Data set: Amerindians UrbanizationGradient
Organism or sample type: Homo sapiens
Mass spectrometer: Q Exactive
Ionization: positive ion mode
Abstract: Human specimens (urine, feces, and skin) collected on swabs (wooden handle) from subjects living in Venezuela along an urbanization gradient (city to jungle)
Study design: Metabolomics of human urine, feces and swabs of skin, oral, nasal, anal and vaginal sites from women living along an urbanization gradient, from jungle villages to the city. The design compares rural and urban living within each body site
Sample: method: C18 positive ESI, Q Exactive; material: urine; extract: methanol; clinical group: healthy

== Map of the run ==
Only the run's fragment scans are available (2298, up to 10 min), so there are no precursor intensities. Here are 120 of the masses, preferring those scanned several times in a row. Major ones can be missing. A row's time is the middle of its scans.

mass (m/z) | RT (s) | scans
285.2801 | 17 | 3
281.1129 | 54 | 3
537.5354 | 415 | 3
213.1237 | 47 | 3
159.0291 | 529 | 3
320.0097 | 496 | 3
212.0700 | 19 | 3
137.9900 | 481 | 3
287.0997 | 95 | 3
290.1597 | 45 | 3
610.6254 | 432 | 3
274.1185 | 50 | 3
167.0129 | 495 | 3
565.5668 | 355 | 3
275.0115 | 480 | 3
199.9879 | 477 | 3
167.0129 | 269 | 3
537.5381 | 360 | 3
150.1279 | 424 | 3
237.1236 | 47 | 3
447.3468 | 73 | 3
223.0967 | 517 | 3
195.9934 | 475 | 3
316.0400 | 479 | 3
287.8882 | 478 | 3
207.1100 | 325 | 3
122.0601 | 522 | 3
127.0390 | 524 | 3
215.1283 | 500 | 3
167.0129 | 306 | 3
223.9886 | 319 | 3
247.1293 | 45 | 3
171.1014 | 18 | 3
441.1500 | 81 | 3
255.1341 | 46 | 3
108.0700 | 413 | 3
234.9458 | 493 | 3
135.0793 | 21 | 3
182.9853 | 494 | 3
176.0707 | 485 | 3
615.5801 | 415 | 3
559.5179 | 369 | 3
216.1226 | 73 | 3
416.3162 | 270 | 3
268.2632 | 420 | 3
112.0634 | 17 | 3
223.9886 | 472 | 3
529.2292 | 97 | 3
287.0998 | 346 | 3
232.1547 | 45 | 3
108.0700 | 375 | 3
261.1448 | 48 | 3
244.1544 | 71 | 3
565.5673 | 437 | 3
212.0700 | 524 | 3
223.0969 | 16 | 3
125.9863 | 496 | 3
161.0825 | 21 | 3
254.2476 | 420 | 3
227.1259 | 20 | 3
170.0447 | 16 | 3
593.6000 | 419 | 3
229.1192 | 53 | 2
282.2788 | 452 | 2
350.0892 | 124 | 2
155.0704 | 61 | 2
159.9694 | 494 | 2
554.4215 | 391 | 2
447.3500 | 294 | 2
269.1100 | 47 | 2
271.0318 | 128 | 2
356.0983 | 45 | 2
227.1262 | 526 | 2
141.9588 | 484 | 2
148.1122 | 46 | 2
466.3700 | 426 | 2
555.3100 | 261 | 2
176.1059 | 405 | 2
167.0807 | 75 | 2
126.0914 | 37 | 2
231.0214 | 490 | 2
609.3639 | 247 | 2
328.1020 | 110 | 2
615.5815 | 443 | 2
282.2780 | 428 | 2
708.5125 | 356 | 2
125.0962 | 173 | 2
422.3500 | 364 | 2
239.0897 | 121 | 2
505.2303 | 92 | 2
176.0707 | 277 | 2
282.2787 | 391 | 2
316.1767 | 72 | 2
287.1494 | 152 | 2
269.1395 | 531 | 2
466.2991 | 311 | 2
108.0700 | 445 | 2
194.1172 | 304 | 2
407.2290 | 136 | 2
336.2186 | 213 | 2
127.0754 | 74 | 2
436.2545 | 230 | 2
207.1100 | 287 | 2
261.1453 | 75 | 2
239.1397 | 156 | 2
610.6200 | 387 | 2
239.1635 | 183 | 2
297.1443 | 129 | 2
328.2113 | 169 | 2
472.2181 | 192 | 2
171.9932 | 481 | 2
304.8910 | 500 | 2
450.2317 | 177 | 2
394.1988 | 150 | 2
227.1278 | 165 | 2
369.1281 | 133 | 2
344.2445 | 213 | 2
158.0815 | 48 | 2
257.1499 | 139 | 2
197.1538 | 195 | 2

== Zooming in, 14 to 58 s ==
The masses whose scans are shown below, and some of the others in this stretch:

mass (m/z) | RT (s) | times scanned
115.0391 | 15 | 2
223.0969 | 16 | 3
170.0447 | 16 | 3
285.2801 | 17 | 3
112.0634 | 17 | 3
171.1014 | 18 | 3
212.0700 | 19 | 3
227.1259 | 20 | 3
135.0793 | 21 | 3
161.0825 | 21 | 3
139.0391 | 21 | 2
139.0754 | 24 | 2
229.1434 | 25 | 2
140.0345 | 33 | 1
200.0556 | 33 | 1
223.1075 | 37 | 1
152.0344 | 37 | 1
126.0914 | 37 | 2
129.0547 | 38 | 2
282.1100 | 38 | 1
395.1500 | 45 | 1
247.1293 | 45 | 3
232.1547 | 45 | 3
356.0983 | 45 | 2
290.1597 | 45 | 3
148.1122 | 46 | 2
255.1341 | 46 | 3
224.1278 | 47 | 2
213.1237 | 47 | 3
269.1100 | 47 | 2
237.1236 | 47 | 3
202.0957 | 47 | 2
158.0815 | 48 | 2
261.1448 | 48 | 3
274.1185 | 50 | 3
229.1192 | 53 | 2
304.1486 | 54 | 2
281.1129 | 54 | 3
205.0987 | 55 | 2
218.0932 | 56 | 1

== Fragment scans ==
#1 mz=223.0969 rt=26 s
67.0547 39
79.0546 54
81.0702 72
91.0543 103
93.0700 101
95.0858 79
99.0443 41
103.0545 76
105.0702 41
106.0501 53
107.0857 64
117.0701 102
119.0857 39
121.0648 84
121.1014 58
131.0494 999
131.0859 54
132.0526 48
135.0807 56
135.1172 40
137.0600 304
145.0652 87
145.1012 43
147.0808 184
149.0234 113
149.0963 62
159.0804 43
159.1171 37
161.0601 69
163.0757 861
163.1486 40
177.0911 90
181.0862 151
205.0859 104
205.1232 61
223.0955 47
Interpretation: The ion is C12H15O4+. Possibly formed in the source.
Peak formulas, by exact mass: m/z 79.0546 C6H7+; m/z 81.0702 C6H9+; m/z 91.0543 C7H7+; m/z 93.0700 C7H9+; m/z 95.0858 C7H11+; m/z 99.0443 C5H7O2+; m/z 103.0545 C8H7+; m/z 105.0702 C8H9+; m/z 107.0857 C8H11+; m/z 117.0701 C9H9+; m/z 121.0648 C8H9O+; m/z 121.1014 C9H13+; m/z 131.0494 C9H7O+ (loss of C3H8O3); m/z 131.0859 C10H11+ (loss of C2H4O4); m/z 135.0807 C9H11O+ (loss of C3H4O3); m/z 135.1172 C10H15+ (loss of C2O4); m/z 137.0600 C8H9O2+ (loss of C4H6O2); m/z 145.0652 C10H9O+ (loss of C2H6O3); m/z 145.1012 C11H13+ (loss of CH2O4); m/z 147.0808 C10H11O+ (loss of C2H4O3); m/z 149.0234 C8H5O3+ (loss of C4H10O); m/z 149.0963 C10H13O+ (loss of C2H2O3); m/z 159.0804 C11H11O+ (loss of CH2O2 + H2O); m/z 161.0601 C10H9O2+ (loss of C2H6O2); m/z 163.0757 C10H11O2+ (loss of C2H4O2); m/z 177.0911 C11H13O2+ (loss of CH2O2); m/z 181.0862 C10H13O3+ (loss of C2H2O); m/z 205.0859 C12H13O3+ (loss of H2O); m/z 223.0955 precursor

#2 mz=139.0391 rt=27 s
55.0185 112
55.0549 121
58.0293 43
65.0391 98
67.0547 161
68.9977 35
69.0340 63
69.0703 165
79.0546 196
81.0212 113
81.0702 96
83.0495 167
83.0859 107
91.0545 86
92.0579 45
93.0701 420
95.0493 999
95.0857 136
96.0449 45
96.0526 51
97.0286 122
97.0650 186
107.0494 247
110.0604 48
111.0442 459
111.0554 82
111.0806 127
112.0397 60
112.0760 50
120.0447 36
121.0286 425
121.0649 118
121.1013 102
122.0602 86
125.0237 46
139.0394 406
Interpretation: The ion is C7H7O3+.
Peak formulas, by exact mass: m/z 55.0185 C3H3O+ (loss of C4H4O2); m/z 55.0549 C4H7+ (loss of C3O3); m/z 65.0391 C5H5+ (loss of C2H2O3); m/z 67.0547 C5H7+ (loss of C2O3); m/z 69.0340 C4H5O+ (loss of C3H2O2); m/z 83.0495 C5H7O+ (loss of C2O2); m/z 95.0493 C6H7O+ (loss of CO2); m/z 97.0286 C5H5O2+ (loss of C2H2O); m/z 111.0442 C6H7O2+ (loss of CO); m/z 121.0286 C7H5O2+ (loss of H2O); m/z 125.0237 C6H5O3+ (loss of CH2); m/z 139.0394 precursor

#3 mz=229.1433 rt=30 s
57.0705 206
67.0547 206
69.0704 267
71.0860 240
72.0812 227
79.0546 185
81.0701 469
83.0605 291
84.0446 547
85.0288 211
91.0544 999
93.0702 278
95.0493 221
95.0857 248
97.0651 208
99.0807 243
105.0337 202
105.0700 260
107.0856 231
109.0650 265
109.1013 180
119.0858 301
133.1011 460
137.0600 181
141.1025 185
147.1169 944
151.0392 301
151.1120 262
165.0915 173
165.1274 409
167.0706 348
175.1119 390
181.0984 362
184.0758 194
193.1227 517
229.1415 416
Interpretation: Likely formula C12H20O4 ([M+H]+, ion C12H21O4+).
Peak formulas, by exact mass: m/z 57.0705 C4H9+; m/z 67.0547 C5H7+; m/z 69.0704 C5H9+; m/z 71.0860 C5H11+; m/z 79.0546 C6H7+; m/z 81.0701 C6H9+; m/z 85.0288 C4H5O2+; m/z 91.0544 C7H7+; m/z 93.0702 C7H9+; m/z 95.0493 C6H7O+; m/z 95.0857 C7H11+; m/z 97.0651 C6H9O+; m/z 99.0807 C6H11O+; m/z 105.0337 C7H5O+; m/z 105.0700 C8H9+; m/z 107.0856 C8H11+; m/z 109.0650 C7H9O+; m/z 109.1013 C8H13+; m/z 119.0858 C9H11+; m/z 133.1011 C10H13+; m/z 147.1169 C11H15+; m/z 151.1120 C10H15O+ (loss of C2H6O3); m/z 165.0915 C10H13O2+; m/z 165.1274 C11H17O+ (loss of CH2O2 + H2O); m/z 167.0706 C9H11O3+; m/z 175.1119 C12H15O+ (loss of 3 H2O); m/z 193.1227 C12H17O2+ (loss of 2 H2O); m/z 229.1415 precursor

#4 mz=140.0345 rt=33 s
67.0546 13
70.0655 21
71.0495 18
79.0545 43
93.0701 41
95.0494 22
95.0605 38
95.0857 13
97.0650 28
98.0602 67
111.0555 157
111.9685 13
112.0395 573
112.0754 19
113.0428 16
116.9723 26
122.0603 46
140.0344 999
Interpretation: The ion is C6H6NO3+. Possibly formed in the source.
Peak formulas, by exact mass: m/z 112.0395 C5H6NO2+ (loss of CO); m/z 140.0344 precursor

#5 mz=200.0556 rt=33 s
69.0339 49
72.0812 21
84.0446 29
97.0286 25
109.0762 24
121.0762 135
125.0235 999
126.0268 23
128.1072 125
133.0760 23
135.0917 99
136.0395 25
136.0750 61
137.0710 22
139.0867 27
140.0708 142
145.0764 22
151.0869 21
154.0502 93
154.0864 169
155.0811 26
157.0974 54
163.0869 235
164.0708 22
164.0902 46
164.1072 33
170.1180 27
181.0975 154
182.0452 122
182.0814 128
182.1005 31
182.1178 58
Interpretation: Likely formula C8H9NO5 ([M+H]+, ion C8H10NO5+). A better scan would help confirm this.
Ranked candidates for C8H9NO5 [M+H]+: 5-(Hydroxymethyl-2-furoyl)glycine, O=C(O)CNC(=O)c1ccc(CO)o1 35%; 4-(carboxymethylamino)-6-oxohexa-2,4-dienoic acid, O=CC=C(C=CC(=O)O)NCC(=O)O 3%; something else 62%
Peak formulas, by exact mass: m/z 69.0339 C4H5O+; m/z 125.0235 C6H5O3+ (loss of C2H5NO2); m/z 154.0502 C7H8NO3+ (loss of CH2O2); m/z 182.0452 C8H8NO4+ (loss of H2O)

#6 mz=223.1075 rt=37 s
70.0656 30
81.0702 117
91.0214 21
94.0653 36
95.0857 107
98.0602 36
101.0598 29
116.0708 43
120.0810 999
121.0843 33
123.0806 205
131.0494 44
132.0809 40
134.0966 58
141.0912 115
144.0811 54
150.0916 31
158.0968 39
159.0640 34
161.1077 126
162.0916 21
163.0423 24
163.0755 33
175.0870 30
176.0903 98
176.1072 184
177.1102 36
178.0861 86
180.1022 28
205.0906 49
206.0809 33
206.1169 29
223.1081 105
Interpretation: Likely formula C11H14N2O3 ([M+H]+, ion C11H15N2O3+).
Peak formulas, by exact mass: m/z 81.0702 C6H9+; m/z 95.0857 C7H11+; m/z 116.0708 C5H10NO2+; m/z 120.0810 C8H10N+; m/z 123.0806 C8H11O+; m/z 131.0494 C9H7O+ (loss of C2H8N2O2); m/z 132.0809 C9H10N+ (loss of C2H5NO3); m/z 134.0966 C9H12N+ (loss of C2H3NO3); m/z 141.0912 C8H13O2+ (loss of C3H2N2O); m/z 144.0811 C10H10N+ (loss of CH5NO3); m/z 161.1077 C10H13N2+ (loss of CH2O3); m/z 178.0861 C10H12NO2+ (loss of CH3NO); m/z 223.1081 precursor

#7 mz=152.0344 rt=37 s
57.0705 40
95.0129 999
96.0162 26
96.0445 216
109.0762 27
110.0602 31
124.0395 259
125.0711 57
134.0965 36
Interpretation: The ion is C7H6NO3+.
Peak formulas, by exact mass: m/z 95.0129 C5H3O2+ (loss of C2H3NO); m/z 96.0445 C5H6NO+ (loss of C2O2); m/z 124.0395 C6H6NO2+ (loss of CO)

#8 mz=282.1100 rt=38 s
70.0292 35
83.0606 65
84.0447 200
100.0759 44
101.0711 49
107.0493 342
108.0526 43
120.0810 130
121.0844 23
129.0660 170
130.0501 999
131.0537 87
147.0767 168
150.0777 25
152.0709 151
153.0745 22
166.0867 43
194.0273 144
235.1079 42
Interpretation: Small ions: 152.0709 C8H10NO2+, 147.0767 C5H11N2O3+, 130.0501 C5H8NO3+, 129.0660 C5H9N2O2+, 120.0810 C8H10N+, 107.0493 C7H7O+, 84.0447 C4H6NO+, 83.0606 C4H7N2+. Commonly read as 84.0447 (glutamate or glutamine fragment), though other structures fit.

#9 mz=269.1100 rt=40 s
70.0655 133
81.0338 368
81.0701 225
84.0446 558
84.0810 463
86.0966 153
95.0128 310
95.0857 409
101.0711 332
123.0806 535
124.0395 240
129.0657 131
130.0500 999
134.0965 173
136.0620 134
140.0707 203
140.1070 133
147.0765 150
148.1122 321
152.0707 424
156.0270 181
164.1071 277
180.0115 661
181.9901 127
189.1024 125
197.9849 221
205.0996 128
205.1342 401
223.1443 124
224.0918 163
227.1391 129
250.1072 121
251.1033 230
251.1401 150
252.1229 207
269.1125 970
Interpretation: Small ions: 147.0765 C5H11N2O3+, 136.0620 C5H6N5+, 130.0500 C5H8NO3+, 129.0657 C5H9N2O2+, 101.0711 C4H9N2O+, 86.0966 C5H12N+, 84.0810 C5H10N+, 84.0446 C4H6NO+, 81.0701 C6H9+, 81.0338 C5H5O+, 70.0655 C4H8N+. Commonly read as 86.0966 (leucine or isoleucine immonium), 84.0810 (lysine or pipecolate immonium), 84.0446 (glutamate or glutamine fragment), though other structures fit.

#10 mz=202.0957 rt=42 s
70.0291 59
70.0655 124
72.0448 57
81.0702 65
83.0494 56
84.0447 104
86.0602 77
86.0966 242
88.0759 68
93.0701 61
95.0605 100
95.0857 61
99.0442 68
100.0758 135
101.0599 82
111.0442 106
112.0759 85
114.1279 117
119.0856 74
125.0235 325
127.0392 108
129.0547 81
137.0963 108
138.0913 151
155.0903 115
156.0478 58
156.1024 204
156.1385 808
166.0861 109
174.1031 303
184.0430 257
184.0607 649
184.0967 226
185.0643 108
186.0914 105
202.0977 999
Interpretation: Small ions: 156.1024 C8H14NO2+, 137.0963 C9H13O+, 127.0392 C6H7O3+, 119.0856 C9H11+, 112.0759 C6H10NO+, 100.0758 C5H10NO+, 95.0857 C7H11+, 95.0605 C5H7N2+, 93.0701 C7H9+, 86.0966 C5H12N+, 86.0602 C4H8NO+, 84.0447 C4H6NO+, 83.0494 C5H7O+, 81.0702 C6H9+, 72.0448 C3H6NO+, 70.0655 C4H8N+, 70.0291 C3H4NO+. Commonly read as 86.0966 (leucine or isoleucine immonium), 70.0655 (proline immonium), though other structures fit.

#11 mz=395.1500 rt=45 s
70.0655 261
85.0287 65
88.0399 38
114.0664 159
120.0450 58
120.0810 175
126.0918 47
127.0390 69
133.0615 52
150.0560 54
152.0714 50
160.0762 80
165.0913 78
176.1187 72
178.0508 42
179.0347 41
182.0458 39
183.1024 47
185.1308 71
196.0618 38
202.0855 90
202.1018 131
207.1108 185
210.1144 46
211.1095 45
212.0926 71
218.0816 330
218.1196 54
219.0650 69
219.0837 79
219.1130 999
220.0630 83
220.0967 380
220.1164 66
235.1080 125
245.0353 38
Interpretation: Small ions: 120.0810 C8H10N+, 114.0664 C4H8N3O+, 85.0287 C4H5O2+, 70.0655 C4H8N+. Commonly read as 120.0810 (phenylalanine immonium), 70.0655 (proline immonium), though other structures fit. Formula candidates: C16H23N6O4S+ 0.23.

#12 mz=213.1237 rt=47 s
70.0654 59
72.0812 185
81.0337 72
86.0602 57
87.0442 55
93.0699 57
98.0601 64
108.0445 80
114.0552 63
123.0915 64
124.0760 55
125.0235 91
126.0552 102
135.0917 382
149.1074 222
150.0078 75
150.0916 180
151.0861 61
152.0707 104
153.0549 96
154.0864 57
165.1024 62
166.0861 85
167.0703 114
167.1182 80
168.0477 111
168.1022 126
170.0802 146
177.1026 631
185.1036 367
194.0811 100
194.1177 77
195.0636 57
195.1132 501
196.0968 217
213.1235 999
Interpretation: Likely formula C10H16N2O3 ([M+H]+, ion C10H17N2O3+).
Peak formulas, by exact mass: m/z 70.0654 C4H8N+; m/z 72.0812 C4H10N+; m/z 81.0337 C5H5O+; m/z 86.0602 C4H8NO+; m/z 87.0442 C4H7O2+; m/z 93.0699 C7H9+; m/z 98.0601 C5H8NO+; m/z 108.0445 C6H6NO+; m/z 114.0552 C5H8NO2+ (loss of C5H9NO); m/z 123.0915 C7H11N2+ (loss of C3H6O3); m/z 124.0760 C7H10NO+ (loss of C3H7NO2); m/z 125.0235 C6H5O3+ (loss of C4H12N2); m/z 126.0552 C6H8NO2+ (loss of C4H9NO); m/z 135.0917 C8H11N2+ (loss of C2H6O3); m/z 149.1074 C9H13N2+ (loss of CH2O2 + H2O); m/z 150.0916 C9H12NO+ (loss of CH5NO2); m/z 151.0861 C8H11N2O+ (loss of C2H6O2); m/z 152.0707 C8H10NO2+ (loss of C2H7NO); m/z 153.0549 C8H9O3+ (loss of C2H8N2); m/z 154.0864 C8H12NO2+ (loss of C2H5NO); m/z 165.1024 C9H13N2O+ (loss of CH4O2); m/z 166.0861 C9H12NO2+ (loss of CH5NO); m/z 167.0703 C9H11O3+ (loss of CH6N2); m/z 167.1182 C9H15N2O+ (loss of CH2O2); m/z 168.1022 C9H14NO2+ (loss of CH3NO); m/z 177.1026 C10H13N2O+ (loss of 2 H2O); m/z 195.1132 C10H15N2O2+ (loss of H2O); m/z 196.0968 C10H14NO3+ (loss of NH3); m/z 213.1235 precursor

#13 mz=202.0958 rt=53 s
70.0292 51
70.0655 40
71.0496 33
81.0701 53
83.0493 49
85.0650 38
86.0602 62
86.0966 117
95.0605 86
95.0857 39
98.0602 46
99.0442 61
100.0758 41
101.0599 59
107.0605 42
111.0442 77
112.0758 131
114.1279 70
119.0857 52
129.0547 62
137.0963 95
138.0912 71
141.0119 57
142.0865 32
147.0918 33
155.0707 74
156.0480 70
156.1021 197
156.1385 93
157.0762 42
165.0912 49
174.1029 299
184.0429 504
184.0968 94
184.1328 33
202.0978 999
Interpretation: Small ions: 157.0762 C10H9N2+, 156.1021 C8H14NO2+, 155.0707 C8H11O3+, 147.0918 C9H11N2+, 142.0865 C7H12NO2+, 137.0963 C9H13O+, 119.0857 C9H11+, 112.0758 C6H10NO+, 107.0605 C6H7N2+, 100.0758 C5H10NO+, 98.0602 C5H8NO+, 95.0857 C7H11+, 95.0605 C5H7N2+, 86.0966 C5H12N+, 86.0602 C4H8NO+, 85.0650 C5H9O+, 83.0493 C5H7O+, 81.0701 C6H9+, 71.0496 C4H7O+, 70.0655 C4H8N+, 70.0292 C3H4NO+. Commonly read as 86.0966 (leucine or isoleucine immonium), though other structures fit.

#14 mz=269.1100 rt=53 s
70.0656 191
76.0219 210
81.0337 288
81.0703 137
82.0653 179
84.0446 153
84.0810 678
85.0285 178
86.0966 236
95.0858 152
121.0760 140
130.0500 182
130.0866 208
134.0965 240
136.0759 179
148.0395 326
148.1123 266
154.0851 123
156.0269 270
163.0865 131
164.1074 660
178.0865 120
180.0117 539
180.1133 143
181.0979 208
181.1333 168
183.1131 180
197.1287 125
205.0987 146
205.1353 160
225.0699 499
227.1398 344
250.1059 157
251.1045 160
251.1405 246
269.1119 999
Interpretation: Likely formula C10H18N2O5 ([M+Na]+, ion C10H18N2NaO5+). Another ion of the same compound would help confirm this.
Peak formulas, by exact mass: m/z 70.0656 C4H8N+; m/z 81.0337 C5H5O+; m/z 81.0703 C6H9+; m/z 82.0653 C5H8N+; m/z 84.0446 C4H6NO+; m/z 84.0810 C5H10N+; m/z 85.0285 C4H5O2+; m/z 86.0966 C5H12N+; m/z 95.0858 C7H11+; m/z 121.0760 C7H9N2+; m/z 130.0500 C5H8NO3+; m/z 130.0866 C6H12NO2+; m/z 134.0965 C9H12N+; m/z 136.0759 C8H10NO+; m/z 148.0395 C8H6NO2+; m/z 156.0269 C4H7NNaO4+; m/z 163.0865 C9H11N2O+; m/z 178.0865 C10H12NO2+; m/z 181.0979 C9H13N2O2+; m/z 183.1131 C9H15N2O2+ (loss of CH3NaO3); m/z 269.1119 precursor

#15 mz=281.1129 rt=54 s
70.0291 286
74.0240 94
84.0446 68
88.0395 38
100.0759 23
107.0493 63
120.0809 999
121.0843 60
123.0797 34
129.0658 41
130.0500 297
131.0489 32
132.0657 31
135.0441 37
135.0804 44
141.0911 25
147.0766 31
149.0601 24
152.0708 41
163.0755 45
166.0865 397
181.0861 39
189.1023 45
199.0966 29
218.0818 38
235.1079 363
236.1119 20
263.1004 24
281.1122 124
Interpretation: [M+H]+ of C13H16N2O5; best candidate, uncertain: beta-aspartyl-phenylalanine, NC(CC(=O)NC(Cc1ccccc1)C(=O)O)C(=O)O.
Ranked candidates for C13H16N2O5 [M+H]+: beta-aspartyl-phenylalanine, NC(CC(=O)NC(Cc1ccccc1)C(=O)O)C(=O)O 59%; Asp-Phe, NC(CC(=O)O)C(=O)NC(Cc1ccccc1)C(=O)O 5%; something else 36%
Peak formulas, by exact mass: m/z 70.0291 C3H4NO+; m/z 74.0240 C2H4NO2+; m/z 84.0446 C4H6NO+; m/z 107.0493 C7H7O+; m/z 120.0809 C8H10N+; m/z 129.0658 C5H9N2O2+; m/z 130.0500 C5H8NO3+; m/z 135.0804 C9H11O+; m/z 152.0708 C8H10NO2+; m/z 163.0755 C10H11O2+; m/z 166.0865 C9H12NO2+; m/z 189.1023 C11H13N2O+ (loss of C2H4O4); m/z 235.1079 C12H15N2O3+ (loss of CH2O2); m/z 281.1122 precursor

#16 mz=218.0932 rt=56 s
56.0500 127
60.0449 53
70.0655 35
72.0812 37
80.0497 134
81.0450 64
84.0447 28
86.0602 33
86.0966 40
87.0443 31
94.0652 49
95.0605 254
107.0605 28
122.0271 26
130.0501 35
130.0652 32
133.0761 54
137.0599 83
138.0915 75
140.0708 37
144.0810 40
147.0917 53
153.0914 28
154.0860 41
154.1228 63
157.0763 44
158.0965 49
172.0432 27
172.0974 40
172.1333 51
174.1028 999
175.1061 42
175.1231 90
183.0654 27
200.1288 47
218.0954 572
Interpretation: Neutral losses: CO2 to 174.1028. Small ions: 154.1228 C9H16NO+, 147.0917 C9H11N2+, 138.0915 C8H12NO+, 133.0761 C8H9N2+, 95.0605 C5H7N2+, 81.0450 C4H5N2+, 80.0497 C5H6N+, 60.0449 C2H6NO+, 56.0500 C3H6N+. Formula candidates: C11H12N3O2+ 0.15.

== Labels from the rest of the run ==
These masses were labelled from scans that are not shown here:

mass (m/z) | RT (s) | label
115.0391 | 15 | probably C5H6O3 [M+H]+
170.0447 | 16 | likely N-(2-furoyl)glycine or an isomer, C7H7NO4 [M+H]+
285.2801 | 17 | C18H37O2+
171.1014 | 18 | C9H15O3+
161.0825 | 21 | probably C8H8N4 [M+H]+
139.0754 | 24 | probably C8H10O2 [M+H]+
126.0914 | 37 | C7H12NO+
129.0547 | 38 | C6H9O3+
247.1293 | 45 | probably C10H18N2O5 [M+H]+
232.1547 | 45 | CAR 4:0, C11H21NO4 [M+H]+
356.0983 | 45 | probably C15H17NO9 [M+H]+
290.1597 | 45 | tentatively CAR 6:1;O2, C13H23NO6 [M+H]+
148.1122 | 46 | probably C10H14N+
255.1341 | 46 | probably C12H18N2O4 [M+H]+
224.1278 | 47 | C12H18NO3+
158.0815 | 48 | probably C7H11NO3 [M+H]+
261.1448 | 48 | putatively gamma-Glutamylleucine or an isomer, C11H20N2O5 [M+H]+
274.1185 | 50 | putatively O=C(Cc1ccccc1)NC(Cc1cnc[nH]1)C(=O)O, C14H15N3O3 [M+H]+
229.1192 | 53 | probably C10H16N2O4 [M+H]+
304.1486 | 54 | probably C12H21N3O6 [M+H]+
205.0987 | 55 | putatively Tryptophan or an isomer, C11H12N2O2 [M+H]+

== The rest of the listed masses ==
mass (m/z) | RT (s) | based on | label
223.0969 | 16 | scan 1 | C12H15O4+
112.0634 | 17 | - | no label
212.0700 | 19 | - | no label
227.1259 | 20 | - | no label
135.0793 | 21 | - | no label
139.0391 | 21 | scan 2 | C7H7O3+
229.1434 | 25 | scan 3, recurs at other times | probably C12H20O4 [M+H]+ (perhaps background, or a peak's tail)
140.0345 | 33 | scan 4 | C6H6NO3+
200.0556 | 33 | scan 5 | probably C8H9NO5 [M+H]+
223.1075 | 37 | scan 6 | probably C11H14N2O3 [M+H]+
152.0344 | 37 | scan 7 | C7H6NO3+
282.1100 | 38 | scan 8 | no label
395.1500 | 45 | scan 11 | no label
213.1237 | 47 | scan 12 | probably C10H16N2O3 [M+H]+
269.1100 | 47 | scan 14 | probably C10H18N2O5 [M+Na]+
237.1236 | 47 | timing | probably [M+H-H2O]+ of the molecule that gives 255.1341 (C12H18N2O4)
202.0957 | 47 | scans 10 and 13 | no label
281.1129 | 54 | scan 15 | tentatively beta-aspartyl-phenylalanine, C13H16N2O5 [M+H]+
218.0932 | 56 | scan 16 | no label

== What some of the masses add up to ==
- At 46 s, 2 masses probably come from one molecule, C12H18N2O4: 255.1341 [M+H]+ and 237.1236 [M+H-H2O]+.